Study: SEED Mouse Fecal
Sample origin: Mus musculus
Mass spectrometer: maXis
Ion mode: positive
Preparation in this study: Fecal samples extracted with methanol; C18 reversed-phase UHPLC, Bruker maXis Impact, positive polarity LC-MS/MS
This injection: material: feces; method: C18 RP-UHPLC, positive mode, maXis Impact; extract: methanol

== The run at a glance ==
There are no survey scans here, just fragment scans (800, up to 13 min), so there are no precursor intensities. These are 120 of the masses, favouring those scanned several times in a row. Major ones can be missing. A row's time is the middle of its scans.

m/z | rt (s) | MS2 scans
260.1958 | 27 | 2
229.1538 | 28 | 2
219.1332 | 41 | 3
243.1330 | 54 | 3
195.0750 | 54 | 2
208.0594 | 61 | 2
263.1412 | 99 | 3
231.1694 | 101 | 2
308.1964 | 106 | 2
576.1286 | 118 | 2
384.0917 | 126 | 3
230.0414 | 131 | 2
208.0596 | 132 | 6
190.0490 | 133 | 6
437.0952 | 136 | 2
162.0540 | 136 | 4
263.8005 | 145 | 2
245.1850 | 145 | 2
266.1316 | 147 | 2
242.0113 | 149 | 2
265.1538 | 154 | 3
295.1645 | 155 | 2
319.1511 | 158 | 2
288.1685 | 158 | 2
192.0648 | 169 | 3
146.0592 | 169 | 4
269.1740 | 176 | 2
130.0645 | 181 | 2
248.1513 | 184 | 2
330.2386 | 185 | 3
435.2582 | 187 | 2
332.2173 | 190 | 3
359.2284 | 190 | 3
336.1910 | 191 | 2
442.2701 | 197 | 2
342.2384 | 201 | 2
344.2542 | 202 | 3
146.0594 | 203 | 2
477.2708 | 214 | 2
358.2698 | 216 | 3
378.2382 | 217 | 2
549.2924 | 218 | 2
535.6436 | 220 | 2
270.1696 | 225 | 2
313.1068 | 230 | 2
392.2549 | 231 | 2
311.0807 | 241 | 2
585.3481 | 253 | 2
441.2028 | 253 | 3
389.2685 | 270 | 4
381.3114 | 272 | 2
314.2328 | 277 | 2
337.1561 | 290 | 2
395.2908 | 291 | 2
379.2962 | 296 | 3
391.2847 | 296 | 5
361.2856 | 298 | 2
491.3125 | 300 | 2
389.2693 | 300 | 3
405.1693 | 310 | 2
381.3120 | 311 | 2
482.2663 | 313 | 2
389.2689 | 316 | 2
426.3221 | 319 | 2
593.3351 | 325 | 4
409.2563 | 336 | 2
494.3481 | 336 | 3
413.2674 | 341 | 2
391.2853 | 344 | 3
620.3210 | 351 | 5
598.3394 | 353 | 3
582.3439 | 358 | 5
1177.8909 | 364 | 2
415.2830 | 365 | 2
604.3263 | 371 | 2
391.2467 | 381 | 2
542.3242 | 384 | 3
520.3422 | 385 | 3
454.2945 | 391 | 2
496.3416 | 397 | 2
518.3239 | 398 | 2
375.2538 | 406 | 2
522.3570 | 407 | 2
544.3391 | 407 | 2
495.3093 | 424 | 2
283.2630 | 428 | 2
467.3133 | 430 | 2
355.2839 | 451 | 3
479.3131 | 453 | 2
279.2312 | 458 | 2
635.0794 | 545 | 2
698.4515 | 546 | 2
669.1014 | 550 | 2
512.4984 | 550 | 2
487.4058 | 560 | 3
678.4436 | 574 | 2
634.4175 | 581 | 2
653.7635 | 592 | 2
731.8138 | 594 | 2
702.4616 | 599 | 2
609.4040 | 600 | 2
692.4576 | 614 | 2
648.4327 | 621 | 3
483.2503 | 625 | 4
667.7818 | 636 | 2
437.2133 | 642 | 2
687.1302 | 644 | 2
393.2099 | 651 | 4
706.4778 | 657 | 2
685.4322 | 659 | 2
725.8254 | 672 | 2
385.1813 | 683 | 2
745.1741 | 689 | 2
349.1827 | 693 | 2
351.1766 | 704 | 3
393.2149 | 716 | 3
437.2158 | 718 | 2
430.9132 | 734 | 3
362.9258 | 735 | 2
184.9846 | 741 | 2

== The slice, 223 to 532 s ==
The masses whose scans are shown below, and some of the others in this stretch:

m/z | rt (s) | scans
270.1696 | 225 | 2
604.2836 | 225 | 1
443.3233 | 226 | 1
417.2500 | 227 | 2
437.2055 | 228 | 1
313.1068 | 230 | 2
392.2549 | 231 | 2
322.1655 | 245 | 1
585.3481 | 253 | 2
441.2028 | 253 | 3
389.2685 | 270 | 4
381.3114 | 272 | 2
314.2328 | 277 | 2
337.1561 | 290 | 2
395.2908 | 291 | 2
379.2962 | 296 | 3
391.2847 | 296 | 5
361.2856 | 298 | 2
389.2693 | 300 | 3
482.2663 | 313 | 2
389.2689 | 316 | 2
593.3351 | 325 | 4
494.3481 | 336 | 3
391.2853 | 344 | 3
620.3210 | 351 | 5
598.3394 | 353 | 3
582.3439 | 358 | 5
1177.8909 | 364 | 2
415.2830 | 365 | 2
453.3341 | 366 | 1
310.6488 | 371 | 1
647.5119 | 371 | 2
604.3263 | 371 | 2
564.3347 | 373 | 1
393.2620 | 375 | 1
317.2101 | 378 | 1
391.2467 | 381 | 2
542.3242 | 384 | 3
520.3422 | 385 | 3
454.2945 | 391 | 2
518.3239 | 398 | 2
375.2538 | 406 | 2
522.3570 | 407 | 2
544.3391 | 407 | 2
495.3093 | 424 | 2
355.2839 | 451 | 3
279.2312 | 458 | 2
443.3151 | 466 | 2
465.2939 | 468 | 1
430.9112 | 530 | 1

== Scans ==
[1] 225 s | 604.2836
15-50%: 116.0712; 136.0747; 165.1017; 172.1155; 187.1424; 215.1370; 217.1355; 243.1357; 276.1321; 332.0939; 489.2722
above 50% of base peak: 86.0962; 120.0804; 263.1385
Tentative composition C32H38N5O7+. This scan alone may not settle the call.
Structure candidates for C32H37N5O7 [M+H]+, most likely first:
- NC(=O)CCC(NC(=O)C(N)Cc1ccccc1)C(=O)NC(Cc1ccc(O)cc1)C(=O)NC(Cc1ccccc1)C(=O)O (in silico): 0.12
- not listed: 0.88

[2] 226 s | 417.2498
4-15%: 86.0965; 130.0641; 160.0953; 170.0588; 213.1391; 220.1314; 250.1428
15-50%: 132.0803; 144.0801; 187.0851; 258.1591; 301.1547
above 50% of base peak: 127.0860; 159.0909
Likely formula C22H32N4O4 ([M+H]+, ion C22H33N4O4+). Class: Polypeptides.
Structure candidates for C22H32N4O4 [M+H]+, most likely first:
- CC(C)CC(NC(=O)C(Cc1c[nH]c2ccccc12)NC(=O)C(N)C(C)C)C(=O)O: 0.08
- CCC(C)C(NC(=O)C(Cc1c[nH]c2ccccc12)NC(=O)C(N)C(C)C)C(=O)O: 0.05
- not listed: 0.87

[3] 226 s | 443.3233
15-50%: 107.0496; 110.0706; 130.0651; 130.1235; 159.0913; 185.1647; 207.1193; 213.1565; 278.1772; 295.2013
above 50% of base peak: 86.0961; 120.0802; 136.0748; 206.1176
Likely formula C22H42N4O5 ([M+H]+, ion C22H43N4O5+). This scan alone may not settle the call.

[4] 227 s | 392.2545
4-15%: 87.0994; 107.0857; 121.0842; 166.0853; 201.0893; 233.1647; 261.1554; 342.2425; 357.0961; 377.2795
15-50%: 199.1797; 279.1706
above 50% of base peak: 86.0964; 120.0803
Likely formula C21H33N3O4 ([M+H]+, ion C21H34N3O4+).
Structure candidates for C21H33N3O4 [M+H]+, most likely first:
- Leu-Leu-Phe, CC(C)CC(N)C(=O)NC(CC(C)C)C(=O)NC(Cc1ccccc1)C(=O)O: 0.23
- Ile-Leu-Phe, CCC(C)C(N)C(=O)NC(CC(C)C)C(=O)NC(Cc1ccccc1)C(=O)O: 0.04
- Leu-Ile-Phe, CCC(C)C(NC(=O)C(N)CC(C)C)C(=O)NC(Cc1ccccc1)C(=O)O: 0.03
- not listed: 0.70

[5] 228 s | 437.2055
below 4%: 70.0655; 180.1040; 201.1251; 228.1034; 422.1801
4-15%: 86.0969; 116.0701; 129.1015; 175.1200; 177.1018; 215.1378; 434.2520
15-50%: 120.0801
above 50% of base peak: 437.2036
Tentative composition C23H30N2NaO5+. Another ion of the same compound would help confirm this.

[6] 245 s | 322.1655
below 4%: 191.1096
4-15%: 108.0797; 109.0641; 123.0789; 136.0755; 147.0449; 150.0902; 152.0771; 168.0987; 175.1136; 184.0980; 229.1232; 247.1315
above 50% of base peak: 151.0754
Likely formula C17H23NO5 ([M+H]+, ion C17H24NO5+). Class: Carboxylic acids and derivatives.
Structure candidates for C17H23NO5 [M+H]+, most likely first:
- Cc1c(O)cc2c(c1C)OC(C)(CCC(=O)NCC(=O)O)CC2 (in silico): 0.20
- not listed: 0.80

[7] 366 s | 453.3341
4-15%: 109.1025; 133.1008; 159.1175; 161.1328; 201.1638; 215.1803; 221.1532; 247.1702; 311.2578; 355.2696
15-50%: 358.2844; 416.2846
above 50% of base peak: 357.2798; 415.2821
Tentative composition C30H45O3+. This scan alone may not settle the call.

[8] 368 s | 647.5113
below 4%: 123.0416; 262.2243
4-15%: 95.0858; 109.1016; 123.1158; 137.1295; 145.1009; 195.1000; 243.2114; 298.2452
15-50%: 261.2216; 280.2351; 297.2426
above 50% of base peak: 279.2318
Assigned ions: 297.2426 C18H33O3+, 279.2318 C18H31O2+. Tentative composition C36H71O9+.

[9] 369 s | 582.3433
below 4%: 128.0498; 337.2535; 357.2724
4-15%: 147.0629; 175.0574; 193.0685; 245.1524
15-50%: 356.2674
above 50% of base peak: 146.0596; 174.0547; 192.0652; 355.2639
Tentative composition C34H48NO7+. Another ion of the same compound would help confirm this.

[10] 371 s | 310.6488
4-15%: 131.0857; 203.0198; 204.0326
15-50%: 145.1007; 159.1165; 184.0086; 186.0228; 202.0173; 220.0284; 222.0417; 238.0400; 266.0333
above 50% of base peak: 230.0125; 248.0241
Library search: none. No formula scored well.

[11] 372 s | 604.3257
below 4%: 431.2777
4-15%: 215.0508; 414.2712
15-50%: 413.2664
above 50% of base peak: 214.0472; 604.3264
Tentative composition C34H47NNaO7+.
Structure candidates for C34H47NO7 [M+Na]+, most likely first:
- CC(CCC(=O)O)C1CCC2C3C(O)CC4CC(OC(=O)CC5C(=O)Nc6ccccc65)CCC4(C)C3CC(O)C12C (in silico): 0.23
- not listed: 0.77

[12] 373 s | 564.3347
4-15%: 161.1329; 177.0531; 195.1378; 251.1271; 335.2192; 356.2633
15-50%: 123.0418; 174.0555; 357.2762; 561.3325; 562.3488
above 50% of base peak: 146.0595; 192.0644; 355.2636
Assigned ions: 357.2762 C24H37O2+, 355.2636 C24H35O2+, 192.0644 C10H10NO3+, 174.0555 C10H8NO2+, 161.1329 C12H17+, 146.0595 C9H8NO+. Likely formula C34H45NO6 ([M+H]+, ion C34H46NO6+). Class: Steroids and steroid derivatives.
Structure candidates for C34H45NO6 [M+H]+, most likely first:
- CC(CCC(=O)O)C1CCC2C3C(=O)CC4CC(OC(=O)CC5C(=O)Nc6ccccc65)CCC4(C)C3CCC12C (in silico): 0.19
- not listed: 0.81

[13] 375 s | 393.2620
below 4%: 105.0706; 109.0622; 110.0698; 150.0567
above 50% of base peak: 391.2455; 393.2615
Tentative composition C21H38NaO5+.

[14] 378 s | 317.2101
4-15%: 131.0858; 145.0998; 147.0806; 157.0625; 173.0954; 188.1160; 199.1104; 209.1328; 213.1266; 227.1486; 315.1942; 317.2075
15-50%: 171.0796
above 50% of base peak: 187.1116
Likely formula C20H28O3 ([M+H]+, ion C20H29O3+). This scan alone may not settle the call.
Structure candidates for C20H28O3 [M+H]+, most likely first:
- CC(C)c1ccc2c(c1)C(O)CC1C(C)(C(=O)O)CCCC21C: 0.13
- CC(C)c1ccc2c(c1)C(=O)CC1C2(C)CCC(O)C1(C)CO: 0.10
- 12-Hydroxydehydroabietic Acid, CC(C)c1cc2c(cc1O)C1(C)CCCC(C)(C(=O)O)C1CC2: 0.06
- 4beta-Carboxy-19-nortotarol, CC(C)c1c(O)ccc2c1CCC1C(C)(C(=O)O)CCCC21C: 0.04
- Majusanic acid E, CC(CO)c1ccc2c(c1)CCC1C(C)(C(=O)O)CCCC21C: 0.03
- not listed: 0.64

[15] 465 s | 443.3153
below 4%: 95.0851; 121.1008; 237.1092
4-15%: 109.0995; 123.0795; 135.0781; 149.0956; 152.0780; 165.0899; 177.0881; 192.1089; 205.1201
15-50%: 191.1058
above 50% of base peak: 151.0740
[M+H]+ of C28H42O4; a weak lead is CC(=CCCC1(C)CCc2c(C)c(O)cc(C)c2O1)CCC=C(C)CCCC(C)C(=O)O or something close to it. Class: Prenol lipids.
Structure candidates for C28H42O4 [M+H]+, most likely first:
- CC(=CCCC1(C)CCc2c(C)c(O)cc(C)c2O1)CCC=C(C)CCCC(C)C(=O)O: 0.08
- COc1cc(C)c2c(c1)CCC(C)(CCC=C(C)CCC=C(C)CCCC(C)C(=O)O)O2: 0.08
- CC(=CCCC1(C)CCc2cc(O)c(C)c(C)c2O1)CCC=C(C)CCCC(C)C(=O)O (in silico): 0.07
- COC(=O)C(C)CCCC(C)=CCCC(C)=CCCC1(C)CCc2cc(O)cc(C)c2O1: 0.04
- not listed: 0.73

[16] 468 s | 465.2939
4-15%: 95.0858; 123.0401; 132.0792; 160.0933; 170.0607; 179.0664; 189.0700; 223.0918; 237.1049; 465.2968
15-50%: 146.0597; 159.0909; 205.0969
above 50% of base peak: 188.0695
Comes out with scan 15, and together they fit one molecule, C28H42O4, as [M+H]+ there and [M+Na]+ here. That would make the ion C28H42NaO4+.

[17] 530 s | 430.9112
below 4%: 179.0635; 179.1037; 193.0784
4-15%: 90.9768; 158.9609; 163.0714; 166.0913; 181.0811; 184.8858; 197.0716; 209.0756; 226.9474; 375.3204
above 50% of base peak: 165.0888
Likely salt cluster ion.

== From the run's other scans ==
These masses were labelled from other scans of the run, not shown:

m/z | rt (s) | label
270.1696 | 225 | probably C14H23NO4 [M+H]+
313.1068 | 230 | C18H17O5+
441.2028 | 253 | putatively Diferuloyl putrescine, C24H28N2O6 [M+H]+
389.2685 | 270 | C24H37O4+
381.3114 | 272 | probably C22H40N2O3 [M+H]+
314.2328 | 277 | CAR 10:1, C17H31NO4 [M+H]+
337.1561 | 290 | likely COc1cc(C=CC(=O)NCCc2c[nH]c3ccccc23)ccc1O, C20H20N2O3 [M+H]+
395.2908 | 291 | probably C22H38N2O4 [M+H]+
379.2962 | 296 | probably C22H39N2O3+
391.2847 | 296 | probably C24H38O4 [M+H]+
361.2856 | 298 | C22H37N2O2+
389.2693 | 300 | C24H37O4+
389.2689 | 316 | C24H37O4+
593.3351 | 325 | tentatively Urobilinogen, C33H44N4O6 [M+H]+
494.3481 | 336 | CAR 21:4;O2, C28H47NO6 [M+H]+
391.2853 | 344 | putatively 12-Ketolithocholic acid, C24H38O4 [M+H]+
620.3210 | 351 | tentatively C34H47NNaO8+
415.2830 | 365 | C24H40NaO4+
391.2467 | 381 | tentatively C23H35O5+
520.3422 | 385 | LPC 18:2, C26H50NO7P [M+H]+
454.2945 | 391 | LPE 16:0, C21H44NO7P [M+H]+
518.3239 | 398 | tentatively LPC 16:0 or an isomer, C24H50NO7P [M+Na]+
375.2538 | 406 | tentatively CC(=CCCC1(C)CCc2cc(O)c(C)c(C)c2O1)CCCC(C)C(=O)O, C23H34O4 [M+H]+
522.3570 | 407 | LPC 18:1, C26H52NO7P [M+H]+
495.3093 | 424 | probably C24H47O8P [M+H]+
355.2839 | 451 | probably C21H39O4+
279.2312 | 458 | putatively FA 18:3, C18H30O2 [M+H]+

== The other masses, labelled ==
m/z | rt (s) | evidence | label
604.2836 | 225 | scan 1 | tentatively C32H38N5O7+
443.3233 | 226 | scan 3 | probably C22H42N4O5 [M+H]+
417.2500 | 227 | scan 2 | probably C22H32N4O4 [M+H]+
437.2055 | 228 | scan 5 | tentatively C23H30N2NaO5+
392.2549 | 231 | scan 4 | probably C21H33N3O4 [M+H]+
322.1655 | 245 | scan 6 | probably C17H23NO5 [M+H]+
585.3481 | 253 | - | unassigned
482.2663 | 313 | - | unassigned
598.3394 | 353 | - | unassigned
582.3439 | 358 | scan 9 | tentatively C34H48NO7+
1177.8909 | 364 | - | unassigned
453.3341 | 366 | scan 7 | tentatively C30H45O3+
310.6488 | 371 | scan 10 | unassigned
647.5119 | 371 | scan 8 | tentatively C36H71O9+
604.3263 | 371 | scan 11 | tentatively C34H47NNaO7+
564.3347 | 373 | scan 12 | probably C34H45NO6 [M+H]+
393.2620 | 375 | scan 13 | tentatively C21H38NaO5+
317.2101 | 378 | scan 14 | probably C20H28O3 [M+H]+
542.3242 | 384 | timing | probably [M+Na]+ of the molecule that gives 520.3422 (LPC 18:2)
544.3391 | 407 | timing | probably [M+Na]+ of the molecule that gives 522.3570 (LPC 18:1)
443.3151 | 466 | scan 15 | tentatively CC(=CCCC1(C)CCc2c(C)c(O)cc(C)c2O1)CCC=C(C)CCCC(C)C(=O)O or an isomer, C28H42O4 [M+H]+
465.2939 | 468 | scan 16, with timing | probably [M+Na]+ of the molecule that gives 443.3151 (C28H42O4)
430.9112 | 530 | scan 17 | probably a salt cluster ion

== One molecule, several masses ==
- At 385 s, 2 masses probably come from one molecule, LPC 18:2 (C26H50NO7P): 520.3422 [M+H]+ and 542.3242 [M+Na]+.
- At 407 s, 2 masses probably come from one molecule, LPC 18:1 (C26H52NO7P): 522.3570 [M+H]+ and 544.3391 [M+Na]+.
- At 466 s, 2 masses probably come from one molecule, tentatively CC(=CCCC1(C)CCc2c(C)c(O)cc(C)c2O1)CCC=C(C)CCCC(C)C(=O)O or an isomer (C28H42O4): 443.3151 [M+H]+ and 465.2939 [M+Na]+.